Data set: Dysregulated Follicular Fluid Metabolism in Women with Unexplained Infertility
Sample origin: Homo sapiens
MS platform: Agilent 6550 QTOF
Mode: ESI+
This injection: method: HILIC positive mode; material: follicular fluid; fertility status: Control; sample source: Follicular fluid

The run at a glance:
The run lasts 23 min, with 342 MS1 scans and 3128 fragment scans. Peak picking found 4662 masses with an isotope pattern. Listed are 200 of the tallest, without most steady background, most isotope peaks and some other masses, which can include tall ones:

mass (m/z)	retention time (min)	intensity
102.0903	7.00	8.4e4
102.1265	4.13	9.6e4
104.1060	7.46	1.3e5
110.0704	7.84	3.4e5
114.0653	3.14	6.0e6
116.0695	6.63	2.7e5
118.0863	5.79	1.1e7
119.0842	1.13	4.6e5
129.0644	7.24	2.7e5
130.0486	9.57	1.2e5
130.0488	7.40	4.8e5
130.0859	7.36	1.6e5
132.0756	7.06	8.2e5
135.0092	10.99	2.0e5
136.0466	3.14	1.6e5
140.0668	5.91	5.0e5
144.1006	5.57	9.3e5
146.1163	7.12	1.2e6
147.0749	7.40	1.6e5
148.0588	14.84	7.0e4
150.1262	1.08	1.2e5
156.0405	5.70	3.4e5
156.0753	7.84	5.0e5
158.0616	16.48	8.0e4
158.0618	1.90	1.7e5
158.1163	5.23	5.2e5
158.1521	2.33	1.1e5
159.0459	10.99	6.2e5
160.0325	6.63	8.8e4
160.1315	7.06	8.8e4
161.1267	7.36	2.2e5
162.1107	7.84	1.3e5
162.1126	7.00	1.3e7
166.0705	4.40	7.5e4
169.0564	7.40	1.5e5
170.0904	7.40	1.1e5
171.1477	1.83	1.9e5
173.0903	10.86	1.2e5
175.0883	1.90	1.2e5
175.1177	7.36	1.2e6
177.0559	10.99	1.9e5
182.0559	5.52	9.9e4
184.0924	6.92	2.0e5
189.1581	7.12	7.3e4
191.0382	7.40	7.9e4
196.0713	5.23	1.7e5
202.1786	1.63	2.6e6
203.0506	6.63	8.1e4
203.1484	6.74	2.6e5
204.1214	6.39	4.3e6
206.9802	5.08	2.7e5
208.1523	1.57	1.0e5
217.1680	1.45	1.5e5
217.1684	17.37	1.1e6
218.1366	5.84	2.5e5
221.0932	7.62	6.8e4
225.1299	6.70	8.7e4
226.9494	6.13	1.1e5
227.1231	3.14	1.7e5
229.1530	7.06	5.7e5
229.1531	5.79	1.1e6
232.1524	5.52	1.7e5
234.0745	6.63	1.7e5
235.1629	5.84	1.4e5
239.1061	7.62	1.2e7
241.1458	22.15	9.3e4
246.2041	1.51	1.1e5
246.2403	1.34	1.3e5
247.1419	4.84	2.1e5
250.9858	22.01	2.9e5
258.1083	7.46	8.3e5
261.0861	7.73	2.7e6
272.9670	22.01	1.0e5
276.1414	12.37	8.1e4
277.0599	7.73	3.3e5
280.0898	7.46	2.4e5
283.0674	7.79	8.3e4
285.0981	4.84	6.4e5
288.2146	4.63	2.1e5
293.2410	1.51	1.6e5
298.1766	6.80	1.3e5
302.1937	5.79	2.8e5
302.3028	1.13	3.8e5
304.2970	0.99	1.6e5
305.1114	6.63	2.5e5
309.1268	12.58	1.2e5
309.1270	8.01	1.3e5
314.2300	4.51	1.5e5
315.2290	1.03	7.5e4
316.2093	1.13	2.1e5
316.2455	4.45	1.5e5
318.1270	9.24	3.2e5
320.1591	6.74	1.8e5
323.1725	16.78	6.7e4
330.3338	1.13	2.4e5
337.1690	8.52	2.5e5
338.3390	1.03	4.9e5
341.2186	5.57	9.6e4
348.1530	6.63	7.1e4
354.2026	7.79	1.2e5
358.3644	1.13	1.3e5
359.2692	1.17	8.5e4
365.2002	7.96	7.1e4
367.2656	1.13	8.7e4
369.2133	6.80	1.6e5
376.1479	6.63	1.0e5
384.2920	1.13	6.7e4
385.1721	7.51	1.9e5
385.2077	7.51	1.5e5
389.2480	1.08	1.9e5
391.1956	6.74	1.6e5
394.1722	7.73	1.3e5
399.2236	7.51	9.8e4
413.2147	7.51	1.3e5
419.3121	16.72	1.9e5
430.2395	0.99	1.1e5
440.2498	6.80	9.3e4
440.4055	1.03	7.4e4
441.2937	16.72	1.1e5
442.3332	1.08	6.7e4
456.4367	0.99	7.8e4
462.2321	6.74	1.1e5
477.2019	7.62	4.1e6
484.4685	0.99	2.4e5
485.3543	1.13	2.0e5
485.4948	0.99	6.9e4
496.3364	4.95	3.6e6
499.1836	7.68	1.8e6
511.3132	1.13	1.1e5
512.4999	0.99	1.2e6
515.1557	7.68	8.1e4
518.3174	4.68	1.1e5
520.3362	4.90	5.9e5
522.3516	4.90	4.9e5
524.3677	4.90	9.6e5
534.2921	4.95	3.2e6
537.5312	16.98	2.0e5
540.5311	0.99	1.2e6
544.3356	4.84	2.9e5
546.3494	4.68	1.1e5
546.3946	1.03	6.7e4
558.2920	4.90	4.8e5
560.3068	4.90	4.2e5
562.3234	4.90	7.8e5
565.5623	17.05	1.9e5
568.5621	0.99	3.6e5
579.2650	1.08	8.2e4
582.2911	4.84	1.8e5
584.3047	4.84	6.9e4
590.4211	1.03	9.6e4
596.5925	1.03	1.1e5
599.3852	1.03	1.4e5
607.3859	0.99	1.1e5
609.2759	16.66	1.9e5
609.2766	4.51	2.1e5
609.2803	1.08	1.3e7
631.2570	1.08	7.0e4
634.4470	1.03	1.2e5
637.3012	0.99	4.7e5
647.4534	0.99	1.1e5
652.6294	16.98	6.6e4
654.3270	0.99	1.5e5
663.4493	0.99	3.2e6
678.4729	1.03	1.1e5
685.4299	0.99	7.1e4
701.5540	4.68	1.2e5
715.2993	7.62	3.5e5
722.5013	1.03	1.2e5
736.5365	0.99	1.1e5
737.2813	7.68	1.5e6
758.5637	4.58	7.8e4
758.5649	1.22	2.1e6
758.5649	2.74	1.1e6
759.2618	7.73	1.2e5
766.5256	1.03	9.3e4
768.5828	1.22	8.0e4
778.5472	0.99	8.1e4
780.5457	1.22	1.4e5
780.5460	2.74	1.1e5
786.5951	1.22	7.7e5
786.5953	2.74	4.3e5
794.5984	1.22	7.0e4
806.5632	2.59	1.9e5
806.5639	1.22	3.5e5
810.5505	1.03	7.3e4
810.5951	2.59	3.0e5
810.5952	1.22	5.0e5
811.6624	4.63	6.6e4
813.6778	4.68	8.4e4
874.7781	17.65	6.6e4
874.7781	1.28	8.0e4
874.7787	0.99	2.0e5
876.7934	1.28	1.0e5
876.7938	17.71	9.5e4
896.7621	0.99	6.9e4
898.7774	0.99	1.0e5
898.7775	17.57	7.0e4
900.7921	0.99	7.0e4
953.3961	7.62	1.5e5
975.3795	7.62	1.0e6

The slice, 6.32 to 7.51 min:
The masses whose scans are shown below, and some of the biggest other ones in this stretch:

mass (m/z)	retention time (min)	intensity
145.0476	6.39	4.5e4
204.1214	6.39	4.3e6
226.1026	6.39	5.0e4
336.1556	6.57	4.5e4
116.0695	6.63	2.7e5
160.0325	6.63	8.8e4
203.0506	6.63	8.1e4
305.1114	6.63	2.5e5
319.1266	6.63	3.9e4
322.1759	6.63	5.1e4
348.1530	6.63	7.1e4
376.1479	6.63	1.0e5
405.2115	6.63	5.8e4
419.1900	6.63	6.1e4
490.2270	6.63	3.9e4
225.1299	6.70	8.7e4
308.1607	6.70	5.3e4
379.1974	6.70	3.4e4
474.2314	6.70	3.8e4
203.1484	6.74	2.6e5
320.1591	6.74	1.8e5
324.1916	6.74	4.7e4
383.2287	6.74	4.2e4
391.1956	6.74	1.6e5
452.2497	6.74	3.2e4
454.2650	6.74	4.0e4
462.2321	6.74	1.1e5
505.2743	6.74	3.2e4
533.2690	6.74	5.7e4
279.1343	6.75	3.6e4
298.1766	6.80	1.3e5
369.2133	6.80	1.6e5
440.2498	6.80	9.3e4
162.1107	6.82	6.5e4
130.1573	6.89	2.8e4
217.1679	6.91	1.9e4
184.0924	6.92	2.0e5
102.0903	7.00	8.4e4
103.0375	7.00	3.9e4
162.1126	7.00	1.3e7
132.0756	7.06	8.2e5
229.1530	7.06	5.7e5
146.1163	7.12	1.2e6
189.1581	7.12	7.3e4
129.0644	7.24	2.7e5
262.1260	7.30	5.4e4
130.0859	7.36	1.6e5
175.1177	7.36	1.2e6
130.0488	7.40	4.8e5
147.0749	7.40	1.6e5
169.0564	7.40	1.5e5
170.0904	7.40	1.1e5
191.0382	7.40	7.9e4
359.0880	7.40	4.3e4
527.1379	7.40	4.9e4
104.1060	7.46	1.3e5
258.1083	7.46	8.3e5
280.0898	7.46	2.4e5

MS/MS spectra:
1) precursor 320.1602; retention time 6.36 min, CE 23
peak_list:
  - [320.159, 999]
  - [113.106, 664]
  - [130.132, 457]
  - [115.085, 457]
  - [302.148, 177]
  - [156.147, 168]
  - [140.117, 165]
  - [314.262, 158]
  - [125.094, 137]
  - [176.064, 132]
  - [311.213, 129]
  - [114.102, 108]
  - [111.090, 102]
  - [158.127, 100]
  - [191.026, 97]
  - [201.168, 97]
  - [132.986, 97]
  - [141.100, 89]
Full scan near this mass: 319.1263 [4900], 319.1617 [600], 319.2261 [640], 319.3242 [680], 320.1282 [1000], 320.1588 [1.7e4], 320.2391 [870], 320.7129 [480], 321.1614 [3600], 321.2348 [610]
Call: Small ions: 158.127 C7H16N3O+, 140.117 C7H14N3+, 130.132 C6H16N3+, 115.085 C5H11N2O+, 113.106 C6H13N2+. Formula: undetermined. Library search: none.

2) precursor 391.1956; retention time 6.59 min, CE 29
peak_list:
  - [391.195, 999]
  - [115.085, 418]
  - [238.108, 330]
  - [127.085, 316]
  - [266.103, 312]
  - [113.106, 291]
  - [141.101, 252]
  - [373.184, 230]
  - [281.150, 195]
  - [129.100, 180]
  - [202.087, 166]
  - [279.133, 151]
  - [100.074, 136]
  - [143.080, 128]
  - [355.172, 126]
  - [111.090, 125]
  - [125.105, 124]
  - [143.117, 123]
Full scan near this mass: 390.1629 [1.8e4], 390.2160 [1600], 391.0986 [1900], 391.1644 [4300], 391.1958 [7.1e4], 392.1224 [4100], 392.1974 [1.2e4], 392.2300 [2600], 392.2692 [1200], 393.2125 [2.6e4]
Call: Neutral losses: H2O to 373.184. Small ions: 143.080 C6H11N2O2+, 115.085 C5H11N2O+, 113.106 C6H13N2+, 111.090 C6H11N2+. Formula: undetermined. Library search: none.

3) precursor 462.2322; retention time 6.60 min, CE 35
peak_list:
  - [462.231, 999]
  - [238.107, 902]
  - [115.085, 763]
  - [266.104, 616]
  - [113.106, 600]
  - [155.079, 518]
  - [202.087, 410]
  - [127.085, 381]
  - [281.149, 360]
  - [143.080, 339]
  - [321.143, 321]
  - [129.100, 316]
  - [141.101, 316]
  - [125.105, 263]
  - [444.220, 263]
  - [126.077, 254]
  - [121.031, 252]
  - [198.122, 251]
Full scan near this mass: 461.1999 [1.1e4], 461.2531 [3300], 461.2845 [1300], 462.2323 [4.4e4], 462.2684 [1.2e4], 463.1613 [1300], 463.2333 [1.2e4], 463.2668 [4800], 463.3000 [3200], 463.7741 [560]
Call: Neutral losses: H2O to 444.220. Small ions: 143.080 C6H11N2O2+, 125.105 C7H13N2+, 115.085 C5H11N2O+, 113.106 C6H13N2+. Formula: undetermined. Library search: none.

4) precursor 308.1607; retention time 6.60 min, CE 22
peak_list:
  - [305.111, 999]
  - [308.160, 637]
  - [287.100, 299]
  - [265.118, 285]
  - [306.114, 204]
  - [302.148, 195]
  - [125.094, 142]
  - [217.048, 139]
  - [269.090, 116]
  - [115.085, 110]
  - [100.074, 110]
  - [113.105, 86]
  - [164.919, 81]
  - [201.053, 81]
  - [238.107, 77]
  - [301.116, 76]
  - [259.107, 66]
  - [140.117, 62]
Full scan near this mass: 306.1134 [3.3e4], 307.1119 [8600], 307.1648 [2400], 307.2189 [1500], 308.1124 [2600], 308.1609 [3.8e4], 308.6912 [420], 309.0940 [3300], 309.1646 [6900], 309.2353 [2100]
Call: Likely metal adduct ion.

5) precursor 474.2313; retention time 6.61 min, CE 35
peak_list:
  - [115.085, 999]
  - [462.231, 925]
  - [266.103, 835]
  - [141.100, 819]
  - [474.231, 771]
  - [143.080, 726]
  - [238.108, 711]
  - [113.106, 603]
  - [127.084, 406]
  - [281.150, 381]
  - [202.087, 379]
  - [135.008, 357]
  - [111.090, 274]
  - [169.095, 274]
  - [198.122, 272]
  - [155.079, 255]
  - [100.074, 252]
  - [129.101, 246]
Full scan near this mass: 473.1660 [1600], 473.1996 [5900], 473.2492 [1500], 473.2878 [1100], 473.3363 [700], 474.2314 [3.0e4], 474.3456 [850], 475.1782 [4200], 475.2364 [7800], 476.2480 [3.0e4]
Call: Small ions: 143.080 C6H11N2O2+, 129.101 C6H13N2O+, 115.085 C5H11N2O+, 113.106 C6H13N2+, 111.090 C6H11N2+. Formula: undetermined. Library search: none.

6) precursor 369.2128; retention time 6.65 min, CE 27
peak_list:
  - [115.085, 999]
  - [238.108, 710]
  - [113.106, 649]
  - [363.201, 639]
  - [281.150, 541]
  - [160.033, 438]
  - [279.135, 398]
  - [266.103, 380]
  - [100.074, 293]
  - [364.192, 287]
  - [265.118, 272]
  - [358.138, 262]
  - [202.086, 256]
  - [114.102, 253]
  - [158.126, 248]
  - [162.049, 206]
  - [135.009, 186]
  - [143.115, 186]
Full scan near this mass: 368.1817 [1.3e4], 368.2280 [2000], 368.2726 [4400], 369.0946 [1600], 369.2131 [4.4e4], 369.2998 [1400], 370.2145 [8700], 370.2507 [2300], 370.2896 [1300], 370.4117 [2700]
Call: Small ions: 115.085 C5H11N2O+, 113.106 C6H13N2+. Formula: undetermined. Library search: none.

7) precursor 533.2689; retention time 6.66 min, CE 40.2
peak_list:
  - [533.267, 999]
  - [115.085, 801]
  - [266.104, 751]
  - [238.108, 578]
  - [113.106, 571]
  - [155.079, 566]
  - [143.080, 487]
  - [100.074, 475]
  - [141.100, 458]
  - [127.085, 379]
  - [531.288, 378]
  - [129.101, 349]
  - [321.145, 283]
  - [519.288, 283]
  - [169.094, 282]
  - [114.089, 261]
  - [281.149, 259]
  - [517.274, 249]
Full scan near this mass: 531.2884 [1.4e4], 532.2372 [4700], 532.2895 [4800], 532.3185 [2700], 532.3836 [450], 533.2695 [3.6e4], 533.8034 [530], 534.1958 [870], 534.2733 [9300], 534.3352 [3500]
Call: Small ions: 143.080 C6H11N2O2+, 115.085 C5H11N2O+, 113.106 C6H13N2+. Formula: undetermined. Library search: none.

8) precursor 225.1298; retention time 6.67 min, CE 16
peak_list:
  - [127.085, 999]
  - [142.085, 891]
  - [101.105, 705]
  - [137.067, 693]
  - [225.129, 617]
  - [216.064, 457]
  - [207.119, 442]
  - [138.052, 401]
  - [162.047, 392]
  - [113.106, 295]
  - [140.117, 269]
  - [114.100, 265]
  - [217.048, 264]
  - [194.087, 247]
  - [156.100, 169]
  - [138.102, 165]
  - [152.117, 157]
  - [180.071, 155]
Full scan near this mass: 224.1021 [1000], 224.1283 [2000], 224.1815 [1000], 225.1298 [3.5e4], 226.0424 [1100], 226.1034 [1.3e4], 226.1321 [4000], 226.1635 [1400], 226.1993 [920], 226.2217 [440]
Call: Neutral losses: H2O to 207.119, CH5N to 194.087, C2H7N to 180.071. Tentative composition C8H18N4NaO2+. Another ion of the same compound would help confirm this.

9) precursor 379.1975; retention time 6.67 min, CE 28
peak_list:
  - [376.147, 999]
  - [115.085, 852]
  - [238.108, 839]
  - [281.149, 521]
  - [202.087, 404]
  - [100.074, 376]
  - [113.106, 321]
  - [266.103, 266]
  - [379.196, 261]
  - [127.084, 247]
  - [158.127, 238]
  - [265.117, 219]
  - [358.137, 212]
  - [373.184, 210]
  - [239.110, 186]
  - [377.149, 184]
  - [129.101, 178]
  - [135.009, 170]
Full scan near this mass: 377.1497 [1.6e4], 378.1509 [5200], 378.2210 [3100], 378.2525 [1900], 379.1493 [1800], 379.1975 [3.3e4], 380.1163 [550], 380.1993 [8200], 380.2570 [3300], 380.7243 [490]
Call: Small ions: 158.127 C7H16N3O+, 115.085 C5H11N2O+, 113.106 C6H13N2+. Formula: undetermined. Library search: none.

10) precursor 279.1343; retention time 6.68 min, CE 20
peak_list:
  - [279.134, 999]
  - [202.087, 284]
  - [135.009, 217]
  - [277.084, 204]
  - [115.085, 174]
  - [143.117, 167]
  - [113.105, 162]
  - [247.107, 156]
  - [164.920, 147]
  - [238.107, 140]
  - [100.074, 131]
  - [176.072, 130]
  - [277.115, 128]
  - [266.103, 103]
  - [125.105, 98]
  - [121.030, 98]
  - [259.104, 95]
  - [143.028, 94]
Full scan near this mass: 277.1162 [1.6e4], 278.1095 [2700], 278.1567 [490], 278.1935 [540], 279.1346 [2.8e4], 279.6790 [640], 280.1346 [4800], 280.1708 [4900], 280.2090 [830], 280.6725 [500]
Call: Neutral losses: CH4O to 247.107. Small ions: 143.117 C7H15N2O+, 115.085 C5H11N2O+. Formula: undetermined. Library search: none.

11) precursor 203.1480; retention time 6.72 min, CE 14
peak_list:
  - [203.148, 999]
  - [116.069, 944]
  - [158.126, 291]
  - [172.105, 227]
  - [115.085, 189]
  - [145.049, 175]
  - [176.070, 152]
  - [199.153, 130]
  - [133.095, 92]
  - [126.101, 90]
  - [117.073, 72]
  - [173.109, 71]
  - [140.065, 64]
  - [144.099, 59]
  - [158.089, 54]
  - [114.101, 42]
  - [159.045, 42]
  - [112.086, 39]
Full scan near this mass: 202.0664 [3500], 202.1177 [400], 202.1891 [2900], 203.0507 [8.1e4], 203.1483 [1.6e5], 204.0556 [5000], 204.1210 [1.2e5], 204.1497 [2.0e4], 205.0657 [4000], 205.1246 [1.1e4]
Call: Neutral losses: CH5N to 172.105, CH3NO to 158.126. Ion C8H19N4O2+, likely [M+H]+ of C8H18N4O2; structure open. Class: Carboxylic acids and derivatives. A better scan would help confirm this.
Structure candidates for C8H18N4O2 [M+H]+, most likely first:
  Symmetric dimethylarginine, CN=C(NC)NCCCC(N)C(=O)O 0.17
  none of these 0.83

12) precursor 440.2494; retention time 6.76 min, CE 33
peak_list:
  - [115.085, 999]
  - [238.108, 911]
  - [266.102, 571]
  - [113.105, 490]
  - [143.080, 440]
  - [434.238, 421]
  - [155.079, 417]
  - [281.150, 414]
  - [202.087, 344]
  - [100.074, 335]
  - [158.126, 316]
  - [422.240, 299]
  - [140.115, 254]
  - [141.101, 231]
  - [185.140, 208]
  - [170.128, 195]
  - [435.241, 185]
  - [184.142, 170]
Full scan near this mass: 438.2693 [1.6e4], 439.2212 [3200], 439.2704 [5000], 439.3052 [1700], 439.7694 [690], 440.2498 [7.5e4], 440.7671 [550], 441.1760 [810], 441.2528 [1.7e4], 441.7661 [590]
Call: Neutral losses: H2O to 422.240. Small ions: 143.080 C6H11N2O2+, 115.085 C5H11N2O+. Formula: undetermined. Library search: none.

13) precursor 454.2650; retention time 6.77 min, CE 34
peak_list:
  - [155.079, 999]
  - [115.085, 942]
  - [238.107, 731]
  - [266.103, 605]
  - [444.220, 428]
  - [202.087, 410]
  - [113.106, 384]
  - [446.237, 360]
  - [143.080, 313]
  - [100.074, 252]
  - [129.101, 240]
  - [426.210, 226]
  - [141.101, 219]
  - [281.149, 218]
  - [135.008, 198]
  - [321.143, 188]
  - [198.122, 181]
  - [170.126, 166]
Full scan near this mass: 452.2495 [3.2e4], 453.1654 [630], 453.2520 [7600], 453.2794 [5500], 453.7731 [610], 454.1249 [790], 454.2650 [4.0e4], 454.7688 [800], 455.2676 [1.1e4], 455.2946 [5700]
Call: Small ions: 143.080 C6H11N2O2+, 115.085 C5H11N2O+, 113.106 C6H13N2+. Formula: undetermined. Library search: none.

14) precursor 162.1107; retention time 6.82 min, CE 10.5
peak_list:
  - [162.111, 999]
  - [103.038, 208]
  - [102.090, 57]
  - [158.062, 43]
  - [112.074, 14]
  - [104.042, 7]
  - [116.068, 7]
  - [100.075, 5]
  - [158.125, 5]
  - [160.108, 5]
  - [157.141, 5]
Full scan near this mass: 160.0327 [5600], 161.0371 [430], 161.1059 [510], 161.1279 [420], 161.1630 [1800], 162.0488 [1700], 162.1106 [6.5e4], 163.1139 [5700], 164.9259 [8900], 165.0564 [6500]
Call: Assigned product ions: 112.074 C6H10NO+, 103.038 C4H7O3+, 102.090 C5H12NO+. The ion is C7H16NO3+. Class: Organonitrogen compounds.
Structure candidates for C7H16NO3 [M]+, most likely first:
  Carnitine, C[N+](C)(C)CC(O)CC(=O)O 0.20
  CC(=O)OC(O)C[N+](C)(C)C (in silico) 0.14
  (2-hydroxy-3-methoxy-3-oxopropyl)-trimethylazanium, COC(=O)C(O)C[N+](C)(C)C 0.10
  none of these 0.56

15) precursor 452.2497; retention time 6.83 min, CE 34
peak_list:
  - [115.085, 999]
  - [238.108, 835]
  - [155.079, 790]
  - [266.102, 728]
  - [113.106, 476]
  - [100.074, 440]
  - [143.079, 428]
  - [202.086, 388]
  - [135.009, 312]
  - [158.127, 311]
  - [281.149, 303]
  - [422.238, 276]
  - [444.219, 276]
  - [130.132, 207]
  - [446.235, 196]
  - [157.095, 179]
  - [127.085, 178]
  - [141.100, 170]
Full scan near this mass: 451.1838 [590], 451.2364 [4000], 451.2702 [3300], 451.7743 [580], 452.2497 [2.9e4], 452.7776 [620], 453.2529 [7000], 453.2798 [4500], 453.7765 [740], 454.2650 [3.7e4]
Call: Neutral losses: CH2O to 422.238. Small ions: 158.127 C7H16N3O+, 143.079 C6H11N2O2+, 130.132 C6H16N3+, 115.085 C5H11N2O+, 113.106 C6H13N2+. Formula: undetermined. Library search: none.

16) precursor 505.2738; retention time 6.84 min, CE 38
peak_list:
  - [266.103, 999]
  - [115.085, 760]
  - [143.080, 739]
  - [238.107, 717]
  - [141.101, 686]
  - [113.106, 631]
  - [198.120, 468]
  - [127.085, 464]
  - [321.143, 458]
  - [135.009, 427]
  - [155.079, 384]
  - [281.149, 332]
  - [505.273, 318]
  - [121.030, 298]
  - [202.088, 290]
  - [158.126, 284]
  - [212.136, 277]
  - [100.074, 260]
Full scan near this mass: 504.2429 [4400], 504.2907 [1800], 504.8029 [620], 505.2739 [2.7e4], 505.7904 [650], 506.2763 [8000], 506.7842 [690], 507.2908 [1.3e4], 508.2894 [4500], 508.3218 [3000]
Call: Small ions: 143.080 C6H11N2O2+, 115.085 C5H11N2O+, 113.106 C6H13N2+. Formula: undetermined. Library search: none.

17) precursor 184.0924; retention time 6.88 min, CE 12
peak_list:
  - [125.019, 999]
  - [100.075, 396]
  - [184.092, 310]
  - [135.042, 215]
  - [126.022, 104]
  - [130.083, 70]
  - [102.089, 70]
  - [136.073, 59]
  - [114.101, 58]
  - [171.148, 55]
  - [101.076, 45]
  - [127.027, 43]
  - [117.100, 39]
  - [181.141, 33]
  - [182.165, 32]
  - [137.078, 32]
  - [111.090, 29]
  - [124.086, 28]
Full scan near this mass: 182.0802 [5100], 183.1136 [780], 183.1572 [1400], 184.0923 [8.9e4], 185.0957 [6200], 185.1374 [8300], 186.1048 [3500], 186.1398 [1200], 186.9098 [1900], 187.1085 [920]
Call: The ion is C7H15NNaO3+. Another ion of the same compound would help confirm this.

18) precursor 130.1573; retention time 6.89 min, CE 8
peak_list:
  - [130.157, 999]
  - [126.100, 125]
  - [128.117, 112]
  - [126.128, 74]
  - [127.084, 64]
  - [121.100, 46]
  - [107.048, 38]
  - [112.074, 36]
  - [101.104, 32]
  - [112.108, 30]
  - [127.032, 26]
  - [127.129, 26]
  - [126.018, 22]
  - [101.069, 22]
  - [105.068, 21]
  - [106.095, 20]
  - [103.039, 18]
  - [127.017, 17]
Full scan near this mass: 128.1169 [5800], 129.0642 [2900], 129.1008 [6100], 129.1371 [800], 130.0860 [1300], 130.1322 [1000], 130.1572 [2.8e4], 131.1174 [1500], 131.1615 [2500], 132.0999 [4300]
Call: Formula: undetermined. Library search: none.

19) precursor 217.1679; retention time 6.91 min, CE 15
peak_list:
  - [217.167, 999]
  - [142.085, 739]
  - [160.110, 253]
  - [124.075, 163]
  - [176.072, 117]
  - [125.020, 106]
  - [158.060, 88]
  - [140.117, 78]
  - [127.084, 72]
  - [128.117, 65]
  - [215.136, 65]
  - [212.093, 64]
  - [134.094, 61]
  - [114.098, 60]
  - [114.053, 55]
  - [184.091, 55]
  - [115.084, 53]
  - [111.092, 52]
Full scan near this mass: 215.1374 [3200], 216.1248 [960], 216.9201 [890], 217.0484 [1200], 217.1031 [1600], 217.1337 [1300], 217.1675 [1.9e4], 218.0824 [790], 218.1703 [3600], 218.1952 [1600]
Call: Tentative composition C14H21N2+. The call may need more than this one scan.

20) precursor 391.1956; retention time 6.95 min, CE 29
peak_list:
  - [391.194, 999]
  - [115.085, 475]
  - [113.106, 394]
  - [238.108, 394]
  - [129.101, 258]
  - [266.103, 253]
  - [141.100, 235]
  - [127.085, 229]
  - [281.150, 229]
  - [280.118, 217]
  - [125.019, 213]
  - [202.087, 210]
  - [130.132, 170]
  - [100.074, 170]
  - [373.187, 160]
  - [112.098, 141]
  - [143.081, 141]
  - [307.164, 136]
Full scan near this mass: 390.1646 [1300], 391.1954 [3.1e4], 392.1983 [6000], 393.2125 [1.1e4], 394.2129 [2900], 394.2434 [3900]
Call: Small ions: 130.132 C6H16N3+, 115.085 C5H11N2O+, 113.106 C6H13N2+. Formula: undetermined. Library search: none.

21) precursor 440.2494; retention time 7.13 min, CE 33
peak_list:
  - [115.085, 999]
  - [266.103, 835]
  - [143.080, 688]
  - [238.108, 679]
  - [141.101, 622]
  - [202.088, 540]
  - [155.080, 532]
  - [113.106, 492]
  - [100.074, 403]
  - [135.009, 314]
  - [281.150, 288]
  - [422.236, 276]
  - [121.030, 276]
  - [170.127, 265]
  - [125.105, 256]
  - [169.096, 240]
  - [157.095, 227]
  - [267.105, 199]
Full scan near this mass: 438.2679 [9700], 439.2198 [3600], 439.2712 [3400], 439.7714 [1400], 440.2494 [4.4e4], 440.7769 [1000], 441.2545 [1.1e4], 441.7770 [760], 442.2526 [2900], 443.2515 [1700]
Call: Small ions: 170.127 C8H16N3O+, 143.080 C6H11N2O2+, 115.085 C5H11N2O+, 113.106 C6H13N2+. Formula: undetermined. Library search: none.

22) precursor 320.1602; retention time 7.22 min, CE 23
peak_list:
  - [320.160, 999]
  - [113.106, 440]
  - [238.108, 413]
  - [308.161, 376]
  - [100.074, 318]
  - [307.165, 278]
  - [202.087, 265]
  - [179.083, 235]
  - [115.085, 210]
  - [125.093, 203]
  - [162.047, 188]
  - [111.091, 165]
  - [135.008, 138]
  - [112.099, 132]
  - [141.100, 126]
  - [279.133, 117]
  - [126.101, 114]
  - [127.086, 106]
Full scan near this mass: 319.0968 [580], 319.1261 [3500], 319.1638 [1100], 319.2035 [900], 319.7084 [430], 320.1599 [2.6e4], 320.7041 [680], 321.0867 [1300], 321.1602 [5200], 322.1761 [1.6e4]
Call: Likely metal adduct ion.

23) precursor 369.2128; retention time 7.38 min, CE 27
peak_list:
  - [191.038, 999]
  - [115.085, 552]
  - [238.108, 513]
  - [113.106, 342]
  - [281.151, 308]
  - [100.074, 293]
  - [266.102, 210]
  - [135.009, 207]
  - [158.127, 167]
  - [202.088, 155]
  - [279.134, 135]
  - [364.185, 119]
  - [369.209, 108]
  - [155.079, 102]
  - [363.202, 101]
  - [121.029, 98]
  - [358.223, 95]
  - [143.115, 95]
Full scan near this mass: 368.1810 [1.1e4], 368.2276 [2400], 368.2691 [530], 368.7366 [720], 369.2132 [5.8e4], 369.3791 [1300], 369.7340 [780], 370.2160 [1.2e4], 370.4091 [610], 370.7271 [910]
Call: Small ions: 158.127 C7H16N3O+, 115.085 C5H11N2O+, 113.106 C6H13N2+. Formula: undetermined. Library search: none.

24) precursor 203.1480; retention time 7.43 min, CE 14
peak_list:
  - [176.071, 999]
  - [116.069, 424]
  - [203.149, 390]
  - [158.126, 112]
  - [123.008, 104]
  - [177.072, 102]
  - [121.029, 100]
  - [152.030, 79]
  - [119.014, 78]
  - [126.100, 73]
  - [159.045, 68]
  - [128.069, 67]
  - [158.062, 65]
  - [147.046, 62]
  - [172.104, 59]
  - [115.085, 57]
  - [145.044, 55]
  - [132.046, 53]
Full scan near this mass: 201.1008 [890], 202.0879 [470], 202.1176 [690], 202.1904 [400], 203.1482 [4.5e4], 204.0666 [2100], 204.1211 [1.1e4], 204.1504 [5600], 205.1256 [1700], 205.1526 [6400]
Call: Neutral losses: CH3NO to 158.126. Tentative composition C8H19N4O2+. The call may need more than this one scan. Much of the strong signal is not assigned to this ion.

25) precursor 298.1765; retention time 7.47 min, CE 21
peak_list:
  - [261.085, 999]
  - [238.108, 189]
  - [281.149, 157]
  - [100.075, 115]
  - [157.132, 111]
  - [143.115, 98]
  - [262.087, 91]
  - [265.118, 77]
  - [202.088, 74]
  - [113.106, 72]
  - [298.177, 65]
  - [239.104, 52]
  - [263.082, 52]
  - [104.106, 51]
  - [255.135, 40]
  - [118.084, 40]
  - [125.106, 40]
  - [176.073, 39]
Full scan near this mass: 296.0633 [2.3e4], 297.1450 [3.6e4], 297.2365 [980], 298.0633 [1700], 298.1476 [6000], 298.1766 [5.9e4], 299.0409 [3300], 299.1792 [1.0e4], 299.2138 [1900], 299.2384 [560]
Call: Neutral losses: NH3 to 281.149. Small ions: 113.106 C6H13N2+, 104.106 C5H14NO+. Formula: undetermined. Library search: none.

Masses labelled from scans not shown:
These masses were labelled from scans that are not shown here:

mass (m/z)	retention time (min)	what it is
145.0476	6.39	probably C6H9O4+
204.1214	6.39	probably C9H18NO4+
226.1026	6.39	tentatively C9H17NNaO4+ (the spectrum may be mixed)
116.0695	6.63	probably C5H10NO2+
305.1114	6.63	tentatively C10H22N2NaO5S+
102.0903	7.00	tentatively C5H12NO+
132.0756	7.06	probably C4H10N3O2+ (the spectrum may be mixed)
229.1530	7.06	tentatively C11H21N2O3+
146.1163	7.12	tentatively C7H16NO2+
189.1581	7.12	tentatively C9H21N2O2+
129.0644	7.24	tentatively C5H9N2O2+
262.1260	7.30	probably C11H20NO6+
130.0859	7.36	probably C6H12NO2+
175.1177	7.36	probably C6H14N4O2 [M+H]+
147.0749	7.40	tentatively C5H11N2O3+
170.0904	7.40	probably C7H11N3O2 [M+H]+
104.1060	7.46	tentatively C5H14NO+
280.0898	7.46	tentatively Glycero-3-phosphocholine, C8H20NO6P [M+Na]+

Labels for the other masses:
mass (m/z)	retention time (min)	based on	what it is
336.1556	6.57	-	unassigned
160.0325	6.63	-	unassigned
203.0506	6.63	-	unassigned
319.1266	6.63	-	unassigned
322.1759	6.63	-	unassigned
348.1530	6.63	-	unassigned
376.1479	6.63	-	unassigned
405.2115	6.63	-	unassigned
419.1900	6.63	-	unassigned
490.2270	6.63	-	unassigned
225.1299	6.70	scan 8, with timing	probably [M+Na]+ of the molecule that gives 203.1484 (C8H18N4O2)
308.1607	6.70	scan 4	probably a metal adduct ion
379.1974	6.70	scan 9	unassigned
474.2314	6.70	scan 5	unassigned
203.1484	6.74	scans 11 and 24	probably C8H18N4O2 [M+H]+
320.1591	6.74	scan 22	probably a metal adduct ion
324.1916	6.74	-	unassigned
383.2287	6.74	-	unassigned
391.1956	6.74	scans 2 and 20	unassigned
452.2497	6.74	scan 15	unassigned
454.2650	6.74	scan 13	unassigned
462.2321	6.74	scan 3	unassigned
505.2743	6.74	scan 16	unassigned
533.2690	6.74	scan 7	unassigned
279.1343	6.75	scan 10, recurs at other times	unassigned (perhaps background, or a peak's tail)
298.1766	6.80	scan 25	unassigned
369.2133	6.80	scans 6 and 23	unassigned
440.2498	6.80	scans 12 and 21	unassigned
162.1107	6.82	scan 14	C7H16NO3+
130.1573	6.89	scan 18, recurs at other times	unassigned (perhaps background, or a peak's tail)
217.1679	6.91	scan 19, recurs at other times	tentatively C14H21N2+ (perhaps background, or a peak's tail)
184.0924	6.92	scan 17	probably C7H15NNaO3+
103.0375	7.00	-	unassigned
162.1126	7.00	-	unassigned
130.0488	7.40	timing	probably [M+H-NH3]+ of the molecule that gives 147.0749 (tentatively C5H10N2O3)
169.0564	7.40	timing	probably [M+Na]+ of the molecule that gives 147.0749 (tentatively C5H10N2O3)
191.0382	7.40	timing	probably [M+2Na-H]+ of the molecule that gives 147.0749 (tentatively C5H10N2O3)
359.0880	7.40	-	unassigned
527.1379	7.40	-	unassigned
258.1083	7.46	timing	probably [M+H]+ of the molecule that gives 280.0898 (tentatively Glycero-3-phosphocholine)

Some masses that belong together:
- At 6.74 min, 2 masses probably come from one molecule, C8H18N4O2: 203.1484 [M+H]+ and 225.1299 [M+Na]+.
- At 7.40 min, 4 masses probably come from one molecule, C5H10N2O3: 147.0749 [M+H]+, 169.0564 [M+Na]+, 191.0382 [M+2Na-H]+ and 130.0488 [M+H-NH3]+.
- At 7.46 min, 2 masses probably come from one molecule, tentatively Glycero-3-phosphocholine (C8H20NO6P): 280.0898 [M+Na]+ and 258.1083 [M+H]+.